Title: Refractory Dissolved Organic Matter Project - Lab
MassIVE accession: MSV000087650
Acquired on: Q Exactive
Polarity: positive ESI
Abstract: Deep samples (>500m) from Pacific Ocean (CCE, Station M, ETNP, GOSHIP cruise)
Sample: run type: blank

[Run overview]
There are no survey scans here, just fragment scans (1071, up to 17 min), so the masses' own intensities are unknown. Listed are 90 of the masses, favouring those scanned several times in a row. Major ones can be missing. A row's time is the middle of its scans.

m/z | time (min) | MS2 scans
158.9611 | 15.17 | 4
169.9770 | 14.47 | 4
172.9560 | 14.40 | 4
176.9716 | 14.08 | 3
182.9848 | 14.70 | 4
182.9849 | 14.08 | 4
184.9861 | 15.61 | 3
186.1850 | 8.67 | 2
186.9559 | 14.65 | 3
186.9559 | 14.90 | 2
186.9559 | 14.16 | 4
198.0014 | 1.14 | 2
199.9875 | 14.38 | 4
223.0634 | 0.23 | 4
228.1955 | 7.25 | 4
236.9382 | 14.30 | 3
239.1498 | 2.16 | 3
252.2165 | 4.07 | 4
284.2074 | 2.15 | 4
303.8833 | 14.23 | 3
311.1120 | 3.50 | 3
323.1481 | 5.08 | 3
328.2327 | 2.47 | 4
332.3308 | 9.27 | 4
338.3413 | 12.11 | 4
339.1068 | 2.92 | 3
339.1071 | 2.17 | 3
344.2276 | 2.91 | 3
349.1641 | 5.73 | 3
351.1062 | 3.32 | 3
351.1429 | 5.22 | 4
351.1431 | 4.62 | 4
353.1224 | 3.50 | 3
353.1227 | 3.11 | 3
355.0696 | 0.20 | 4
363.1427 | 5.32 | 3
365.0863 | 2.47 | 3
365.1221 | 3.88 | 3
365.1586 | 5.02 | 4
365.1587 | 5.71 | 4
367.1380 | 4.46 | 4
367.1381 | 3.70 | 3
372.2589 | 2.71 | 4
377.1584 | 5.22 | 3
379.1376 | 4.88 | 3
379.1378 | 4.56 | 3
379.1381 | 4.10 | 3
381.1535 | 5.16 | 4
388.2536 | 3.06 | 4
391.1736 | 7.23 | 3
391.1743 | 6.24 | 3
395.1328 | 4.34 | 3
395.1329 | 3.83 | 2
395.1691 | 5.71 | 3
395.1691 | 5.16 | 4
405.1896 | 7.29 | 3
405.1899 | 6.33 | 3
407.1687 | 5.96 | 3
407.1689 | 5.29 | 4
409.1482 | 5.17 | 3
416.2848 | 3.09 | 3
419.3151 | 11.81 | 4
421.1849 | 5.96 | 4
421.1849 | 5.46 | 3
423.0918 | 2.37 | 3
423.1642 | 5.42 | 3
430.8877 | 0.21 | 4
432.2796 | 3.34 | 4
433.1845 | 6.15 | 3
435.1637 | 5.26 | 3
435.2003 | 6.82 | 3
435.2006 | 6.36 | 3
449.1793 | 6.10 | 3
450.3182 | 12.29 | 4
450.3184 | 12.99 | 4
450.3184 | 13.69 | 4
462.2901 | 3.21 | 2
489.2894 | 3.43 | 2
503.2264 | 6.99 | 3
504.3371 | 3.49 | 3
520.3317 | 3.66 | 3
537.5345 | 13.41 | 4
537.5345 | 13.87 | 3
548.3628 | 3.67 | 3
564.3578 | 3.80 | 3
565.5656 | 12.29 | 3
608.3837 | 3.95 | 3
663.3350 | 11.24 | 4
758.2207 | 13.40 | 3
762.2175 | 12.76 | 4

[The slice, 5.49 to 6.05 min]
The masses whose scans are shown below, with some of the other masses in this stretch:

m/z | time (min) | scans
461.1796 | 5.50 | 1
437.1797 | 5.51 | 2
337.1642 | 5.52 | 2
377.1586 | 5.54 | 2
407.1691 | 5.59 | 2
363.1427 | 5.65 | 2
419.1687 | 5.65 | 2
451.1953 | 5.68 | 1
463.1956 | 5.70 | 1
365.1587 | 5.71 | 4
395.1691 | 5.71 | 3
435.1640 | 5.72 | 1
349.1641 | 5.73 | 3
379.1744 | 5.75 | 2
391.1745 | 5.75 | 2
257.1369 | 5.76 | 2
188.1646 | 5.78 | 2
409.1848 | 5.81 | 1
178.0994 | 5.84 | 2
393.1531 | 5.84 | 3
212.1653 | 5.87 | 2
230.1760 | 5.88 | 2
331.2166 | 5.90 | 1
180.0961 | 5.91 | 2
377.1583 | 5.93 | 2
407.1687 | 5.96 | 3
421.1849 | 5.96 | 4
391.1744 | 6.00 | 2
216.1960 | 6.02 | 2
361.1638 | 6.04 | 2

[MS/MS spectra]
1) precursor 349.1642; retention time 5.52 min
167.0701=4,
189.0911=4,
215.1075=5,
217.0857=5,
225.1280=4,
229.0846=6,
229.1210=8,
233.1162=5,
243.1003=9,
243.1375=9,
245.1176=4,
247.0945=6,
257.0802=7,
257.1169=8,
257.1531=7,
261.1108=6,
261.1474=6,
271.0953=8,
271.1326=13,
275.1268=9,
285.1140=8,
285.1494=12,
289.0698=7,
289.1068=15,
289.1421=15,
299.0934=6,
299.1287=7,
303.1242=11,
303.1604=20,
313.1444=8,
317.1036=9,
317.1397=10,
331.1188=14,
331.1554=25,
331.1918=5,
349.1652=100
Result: Ion formula C19H25O6+; adduct and structure open. Possibly formed in the source.

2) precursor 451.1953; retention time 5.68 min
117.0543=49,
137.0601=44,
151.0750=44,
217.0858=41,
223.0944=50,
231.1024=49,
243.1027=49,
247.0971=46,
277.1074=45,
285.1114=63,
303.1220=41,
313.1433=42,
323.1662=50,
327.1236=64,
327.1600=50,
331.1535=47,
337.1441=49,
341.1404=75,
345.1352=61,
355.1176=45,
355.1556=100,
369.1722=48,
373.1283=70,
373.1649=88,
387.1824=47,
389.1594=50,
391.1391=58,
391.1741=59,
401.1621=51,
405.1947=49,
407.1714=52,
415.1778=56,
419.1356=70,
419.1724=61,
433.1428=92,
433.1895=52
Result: Tentative composition C23H31O9+.

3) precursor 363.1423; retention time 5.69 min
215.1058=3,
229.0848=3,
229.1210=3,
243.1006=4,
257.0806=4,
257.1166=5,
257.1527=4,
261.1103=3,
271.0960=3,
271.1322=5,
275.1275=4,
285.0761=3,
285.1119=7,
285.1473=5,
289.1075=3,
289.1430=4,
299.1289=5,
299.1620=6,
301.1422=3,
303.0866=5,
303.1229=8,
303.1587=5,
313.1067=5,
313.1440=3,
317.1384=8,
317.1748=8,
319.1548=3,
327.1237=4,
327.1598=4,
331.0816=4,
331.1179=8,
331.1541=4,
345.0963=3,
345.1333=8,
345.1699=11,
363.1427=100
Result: Likely formula C19H22O7 ([M+H]+, ion C19H23O7+).

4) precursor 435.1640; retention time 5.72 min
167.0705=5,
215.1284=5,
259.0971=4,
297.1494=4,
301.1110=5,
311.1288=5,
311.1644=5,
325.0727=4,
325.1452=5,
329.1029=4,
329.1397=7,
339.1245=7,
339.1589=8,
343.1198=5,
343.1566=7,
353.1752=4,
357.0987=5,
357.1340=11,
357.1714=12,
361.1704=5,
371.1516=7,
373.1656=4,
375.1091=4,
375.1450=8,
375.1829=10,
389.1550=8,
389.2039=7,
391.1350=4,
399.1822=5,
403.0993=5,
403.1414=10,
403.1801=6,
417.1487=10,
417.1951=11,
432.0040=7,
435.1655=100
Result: Ion formula C22H27O9+; adduct and structure open. This scan alone may not settle the call.

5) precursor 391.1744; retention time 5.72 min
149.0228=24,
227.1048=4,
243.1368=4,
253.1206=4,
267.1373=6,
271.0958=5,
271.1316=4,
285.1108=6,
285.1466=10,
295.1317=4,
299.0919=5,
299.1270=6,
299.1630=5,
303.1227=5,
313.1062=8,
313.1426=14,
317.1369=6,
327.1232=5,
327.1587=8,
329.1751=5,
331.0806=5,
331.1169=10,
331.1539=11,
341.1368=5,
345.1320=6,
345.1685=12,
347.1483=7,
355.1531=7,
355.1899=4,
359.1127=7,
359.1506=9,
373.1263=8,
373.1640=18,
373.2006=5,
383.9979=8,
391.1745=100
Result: Ion formula C21H27O7+; adduct and structure open.
Peak assignments: 391.1745 C21H27O7+ (precursor) | 373.1640 C21H25O6+ (H2O lost) | 355.1531 C21H23O5+ (2 H2O lost) | 347.1483 C19H23O6+ (C2H4O lost) | 345.1685 C20H25O5+ (CH2O2 lost) | 345.1320 C19H21O6+ (C2H6O lost) | 341.1368 C20H21O5+ | 331.1169 C18H19O6+ (C3H8O lost) | 327.1587 C20H23O4+ (CH2O2 + H2O lost) | 317.1369 C18H21O5+ (C3H6O2 lost) | 313.1426 C19H21O4+ (C2H6O3 lost) | 313.1062 C18H17O5+ | 299.1630 C19H23O3+ (C2H4O4 lost) | 299.1270 C18H19O4+ (C3H8O3 lost) | 295.1317 C19H19O3+ | 285.1466 C18H21O3+ | 285.1108 C17H17O4+ | 271.1316 C17H19O3+ | 271.0958 C16H15O4+ | 267.1373 C18H19O2+ | 253.1206 C17H17O2+ | 243.1368 C16H19O2+ | 227.1048 C15H15O2+ | 149.0228 C8H5O3+

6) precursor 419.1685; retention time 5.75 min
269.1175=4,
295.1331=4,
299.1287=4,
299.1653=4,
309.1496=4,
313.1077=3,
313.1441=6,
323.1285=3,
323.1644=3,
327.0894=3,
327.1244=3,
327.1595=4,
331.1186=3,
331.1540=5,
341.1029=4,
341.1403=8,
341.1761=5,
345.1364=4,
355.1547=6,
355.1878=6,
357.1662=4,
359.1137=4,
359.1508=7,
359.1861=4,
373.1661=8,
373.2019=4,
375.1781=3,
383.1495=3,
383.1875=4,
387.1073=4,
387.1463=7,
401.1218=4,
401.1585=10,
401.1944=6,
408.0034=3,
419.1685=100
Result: Tentative composition C22H27O8+. This scan alone may not settle the call.

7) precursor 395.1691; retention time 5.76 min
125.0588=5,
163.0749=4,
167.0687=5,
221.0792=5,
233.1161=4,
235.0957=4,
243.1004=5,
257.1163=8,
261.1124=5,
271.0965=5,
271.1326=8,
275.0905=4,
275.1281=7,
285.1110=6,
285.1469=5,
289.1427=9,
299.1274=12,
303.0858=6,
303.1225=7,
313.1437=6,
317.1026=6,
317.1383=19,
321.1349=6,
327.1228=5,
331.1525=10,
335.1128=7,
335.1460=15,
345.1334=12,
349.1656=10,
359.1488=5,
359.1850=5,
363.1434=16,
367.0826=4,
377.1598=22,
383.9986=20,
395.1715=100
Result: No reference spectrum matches. No confident formula. Precursor loses CH2O2 + H2O to 331.1525, C6H10O5 to 233.1161. Fragments with one fitting formula: 125.0588 C7H9O2+.

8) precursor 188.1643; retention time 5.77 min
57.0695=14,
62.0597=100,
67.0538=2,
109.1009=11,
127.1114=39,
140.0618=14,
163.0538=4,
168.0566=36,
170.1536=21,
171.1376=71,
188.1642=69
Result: Ion formula C10H22NO2+; adduct and structure open. Class: Organonitrogen compounds.
Peak assignments: 188.1642 C10H22NO2+ (precursor) | 171.1376 C10H19O2+ (NH3 lost) | 170.1536 C10H20NO+ (H2O lost) | 127.1114 C8H15O+ (C2H7NO lost) | 109.1009 C8H13+ | 62.0597 C2H8NO+ | 57.0695 C4H9+

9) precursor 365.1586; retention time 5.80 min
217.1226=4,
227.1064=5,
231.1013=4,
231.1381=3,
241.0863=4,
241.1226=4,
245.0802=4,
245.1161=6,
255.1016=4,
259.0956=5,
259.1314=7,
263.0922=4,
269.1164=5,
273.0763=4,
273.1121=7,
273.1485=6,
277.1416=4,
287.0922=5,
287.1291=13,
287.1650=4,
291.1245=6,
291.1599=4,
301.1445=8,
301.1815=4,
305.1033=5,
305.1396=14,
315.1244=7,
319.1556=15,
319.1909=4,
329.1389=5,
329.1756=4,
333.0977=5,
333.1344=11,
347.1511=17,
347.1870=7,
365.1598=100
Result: Ion formula C19H25O7+; adduct and structure open. This scan alone may not settle the call.

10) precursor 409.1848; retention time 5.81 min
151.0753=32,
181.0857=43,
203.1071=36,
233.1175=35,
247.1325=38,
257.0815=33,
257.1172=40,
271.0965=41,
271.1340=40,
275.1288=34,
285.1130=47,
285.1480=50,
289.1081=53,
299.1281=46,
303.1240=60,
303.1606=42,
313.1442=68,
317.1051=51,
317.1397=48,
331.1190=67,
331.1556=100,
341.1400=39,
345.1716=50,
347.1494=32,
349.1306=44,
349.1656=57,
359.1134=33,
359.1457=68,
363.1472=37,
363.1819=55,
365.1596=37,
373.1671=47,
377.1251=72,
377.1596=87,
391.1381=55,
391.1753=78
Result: Ion formula C21H29O8+; adduct and structure open. This scan alone may not settle the call.

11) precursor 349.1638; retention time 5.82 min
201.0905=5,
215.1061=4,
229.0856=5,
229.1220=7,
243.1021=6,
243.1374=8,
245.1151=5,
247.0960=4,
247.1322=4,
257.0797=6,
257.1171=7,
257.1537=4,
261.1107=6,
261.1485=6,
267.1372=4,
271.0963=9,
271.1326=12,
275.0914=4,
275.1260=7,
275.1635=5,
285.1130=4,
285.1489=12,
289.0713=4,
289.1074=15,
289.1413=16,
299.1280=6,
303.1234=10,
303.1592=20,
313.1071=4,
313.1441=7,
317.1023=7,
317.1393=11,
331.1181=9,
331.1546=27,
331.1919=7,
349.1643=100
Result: Ion formula C19H25O6+; adduct and structure open. Possibly formed in the source.

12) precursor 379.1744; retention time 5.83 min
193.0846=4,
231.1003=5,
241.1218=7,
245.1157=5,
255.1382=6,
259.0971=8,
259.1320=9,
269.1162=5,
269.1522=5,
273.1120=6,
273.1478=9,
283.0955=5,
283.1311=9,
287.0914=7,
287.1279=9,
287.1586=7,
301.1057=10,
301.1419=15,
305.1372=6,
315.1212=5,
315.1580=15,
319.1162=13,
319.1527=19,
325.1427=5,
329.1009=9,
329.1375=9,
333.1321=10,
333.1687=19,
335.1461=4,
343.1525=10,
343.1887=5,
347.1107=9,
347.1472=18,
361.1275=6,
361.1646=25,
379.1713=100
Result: Likely formula C20H26O7 ([M+H]+, ion C20H27O7+).
Peak assignments: 379.1713 C20H27O7+ (precursor) | 347.1472 C19H23O6+ (CH4O lost) | 343.1525 C20H23O5+ (2 H2O lost) | 333.1687 C19H25O5+ (CH2O2 lost) | 333.1321 C18H21O6+ (C2H6O lost) | 329.1375 C19H21O5+ | 325.1427 C20H21O4+ (3 H2O lost) | 319.1527 C18H23O5+ (C2H4O2 lost) | 319.1162 C17H19O6+ (C3H8O lost) | 315.1580 C19H23O4+ (CH2O2 + H2O lost) | 315.1212 C18H19O5+ | 305.1372 C17H21O5+ (C3H6O2 lost) | 301.1419 C18H21O4+ (C2H6O3 lost) | 301.1057 C17H17O5+ | 283.1311 C18H19O3+ | 283.0955 C17H15O4+ | 273.1478 C17H21O3+ | 269.1522 C18H21O2+ | 269.1162 C17H17O3+ | 259.1320 C16H19O3+ | 245.1157 C15H17O3+ | 241.1218 C16H17O2+ | 231.1003 C14H15O3+ | 193.0846 C11H13O3+

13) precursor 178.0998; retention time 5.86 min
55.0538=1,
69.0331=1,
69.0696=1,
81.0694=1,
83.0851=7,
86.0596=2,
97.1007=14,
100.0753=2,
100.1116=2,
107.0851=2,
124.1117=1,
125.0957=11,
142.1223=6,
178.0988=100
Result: [M+H]+ of C8H16ClNO; best candidate, uncertain: 8-chlorooctanamide, NC(=O)CCCCCCCCl. Class: Fatty Acyls.
Peak assignments: 178.0988 C8H17ClNO+ (precursor) | 142.1223 C8H16NO+ (HCl lost) | 124.1117 C8H14N+ | 100.1116 C6H14N+ (C2H3ClO lost) | 100.0753 C5H10NO+ (C3H7Cl lost) | 97.1007 C7H13+ (CH4ClNO lost) | 86.0596 C4H8NO+ (C4H9Cl lost) | 83.0851 C6H11+ (C2H6ClNO lost) | 81.0694 C6H9+ | 69.0331 C4H5O+ | 55.0538 C4H7+
Candidates for C8H16ClNO [M+H]+, with the chance of each: 8-chlorooctanamide, NC(=O)CCCCCCCCl (0.64) | other (0.36)

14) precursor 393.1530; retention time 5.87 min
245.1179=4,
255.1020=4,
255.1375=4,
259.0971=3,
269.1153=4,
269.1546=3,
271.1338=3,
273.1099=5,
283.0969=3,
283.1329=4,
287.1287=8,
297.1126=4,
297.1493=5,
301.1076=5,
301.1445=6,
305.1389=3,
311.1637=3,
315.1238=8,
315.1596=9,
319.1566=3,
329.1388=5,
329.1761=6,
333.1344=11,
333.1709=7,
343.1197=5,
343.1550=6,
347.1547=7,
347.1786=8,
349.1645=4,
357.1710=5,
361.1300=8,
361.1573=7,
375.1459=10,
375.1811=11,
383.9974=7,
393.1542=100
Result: Ion formula C20H25O8+; adduct and structure open. This scan alone may not settle the call.

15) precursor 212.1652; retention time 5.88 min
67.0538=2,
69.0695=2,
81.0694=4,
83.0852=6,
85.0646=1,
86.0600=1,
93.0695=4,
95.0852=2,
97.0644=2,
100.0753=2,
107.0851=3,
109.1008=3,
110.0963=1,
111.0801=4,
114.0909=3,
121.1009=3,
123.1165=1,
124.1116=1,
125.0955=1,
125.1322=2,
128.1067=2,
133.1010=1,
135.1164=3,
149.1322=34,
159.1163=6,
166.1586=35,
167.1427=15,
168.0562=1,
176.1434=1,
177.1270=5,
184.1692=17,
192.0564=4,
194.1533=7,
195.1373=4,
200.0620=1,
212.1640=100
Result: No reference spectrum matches. No confident formula. Precursor loses H2O to 194.1533, CO to 184.1692, CH3NO to 167.1427, CH2O2 to 166.1586. Fragments with one fitting formula: 167.1427 C11H19O+, 166.1586 C11H20N+, 149.1322 C11H17+, 135.1164 C10H15+, 128.1067 C7H14NO+, 121.1009 C9H13+, 114.0909 C6H12NO+, 111.0801 C7H11O+, 109.1008 C8H13+, 107.0851 C8H11+, 100.0753 C5H10NO+, 97.0644 C6H9O+, 95.0852 C7H11+, 93.0695 C7H9+, 83.0852 C6H11+, 81.0694 C6H9+, 69.0695 C5H9+.

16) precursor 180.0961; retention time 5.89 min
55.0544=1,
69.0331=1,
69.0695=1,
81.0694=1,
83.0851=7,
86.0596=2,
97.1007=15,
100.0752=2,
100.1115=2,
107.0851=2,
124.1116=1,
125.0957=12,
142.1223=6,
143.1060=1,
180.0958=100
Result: [M+H]+ of C8H16ClNO; best candidate, uncertain: 8-chlorooctanamide, NC(=O)CCCCCCCCl. What was isolated is the M+2 isotope of that ion.

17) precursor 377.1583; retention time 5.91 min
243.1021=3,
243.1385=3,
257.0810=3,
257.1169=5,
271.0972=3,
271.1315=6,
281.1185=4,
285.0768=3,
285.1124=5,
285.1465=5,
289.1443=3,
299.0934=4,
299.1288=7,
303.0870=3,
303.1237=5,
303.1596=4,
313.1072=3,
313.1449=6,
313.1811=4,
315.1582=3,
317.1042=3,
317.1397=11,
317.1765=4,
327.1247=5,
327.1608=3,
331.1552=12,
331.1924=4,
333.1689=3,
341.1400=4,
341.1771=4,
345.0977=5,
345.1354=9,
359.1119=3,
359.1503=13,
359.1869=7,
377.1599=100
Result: Ion formula C20H25O7+; adduct and structure open. This scan alone may not settle the call.

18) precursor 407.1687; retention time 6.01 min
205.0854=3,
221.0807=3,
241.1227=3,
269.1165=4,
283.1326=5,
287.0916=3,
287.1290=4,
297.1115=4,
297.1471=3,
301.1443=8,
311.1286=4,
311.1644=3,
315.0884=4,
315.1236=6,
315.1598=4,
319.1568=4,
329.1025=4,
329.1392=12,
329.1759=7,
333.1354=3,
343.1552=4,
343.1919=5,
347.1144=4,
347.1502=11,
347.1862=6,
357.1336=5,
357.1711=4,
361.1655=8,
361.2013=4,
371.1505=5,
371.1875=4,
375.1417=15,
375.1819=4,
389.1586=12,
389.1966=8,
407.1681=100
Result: Tentative composition C21H27O8+. This scan alone may not settle the call.

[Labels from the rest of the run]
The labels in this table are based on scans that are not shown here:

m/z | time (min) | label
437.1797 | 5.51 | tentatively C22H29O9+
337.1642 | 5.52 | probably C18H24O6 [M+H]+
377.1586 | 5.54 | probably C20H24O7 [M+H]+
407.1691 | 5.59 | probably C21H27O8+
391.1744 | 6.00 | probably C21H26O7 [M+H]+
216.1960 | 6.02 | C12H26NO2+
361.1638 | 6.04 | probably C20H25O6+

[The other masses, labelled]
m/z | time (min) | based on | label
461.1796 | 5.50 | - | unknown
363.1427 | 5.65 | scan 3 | probably C19H22O7 [M+H]+
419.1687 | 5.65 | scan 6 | tentatively C22H27O8+
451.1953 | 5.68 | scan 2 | tentatively C23H31O9+
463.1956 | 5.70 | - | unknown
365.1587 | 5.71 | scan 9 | probably C19H25O7+
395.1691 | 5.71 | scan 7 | unknown
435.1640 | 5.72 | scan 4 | probably C22H27O9+
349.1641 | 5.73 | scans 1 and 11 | probably C19H25O6+
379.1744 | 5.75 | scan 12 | probably C20H26O7 [M+H]+
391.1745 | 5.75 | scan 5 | C21H27O7+
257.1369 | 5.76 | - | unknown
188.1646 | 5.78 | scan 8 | C10H22NO2+
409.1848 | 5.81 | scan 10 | probably C21H29O8+
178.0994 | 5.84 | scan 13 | tentatively 8-chlorooctanamide, C8H16ClNO [M+H]+
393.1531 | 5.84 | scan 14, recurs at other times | probably C20H25O8+ (perhaps background, or a peak's tail)
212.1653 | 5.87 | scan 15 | unknown
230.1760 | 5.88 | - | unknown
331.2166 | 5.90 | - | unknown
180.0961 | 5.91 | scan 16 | perhaps an isotope peak of C8H17ClNO+
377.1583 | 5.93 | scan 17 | probably C20H25O7+
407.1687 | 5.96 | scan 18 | tentatively C21H27O8+
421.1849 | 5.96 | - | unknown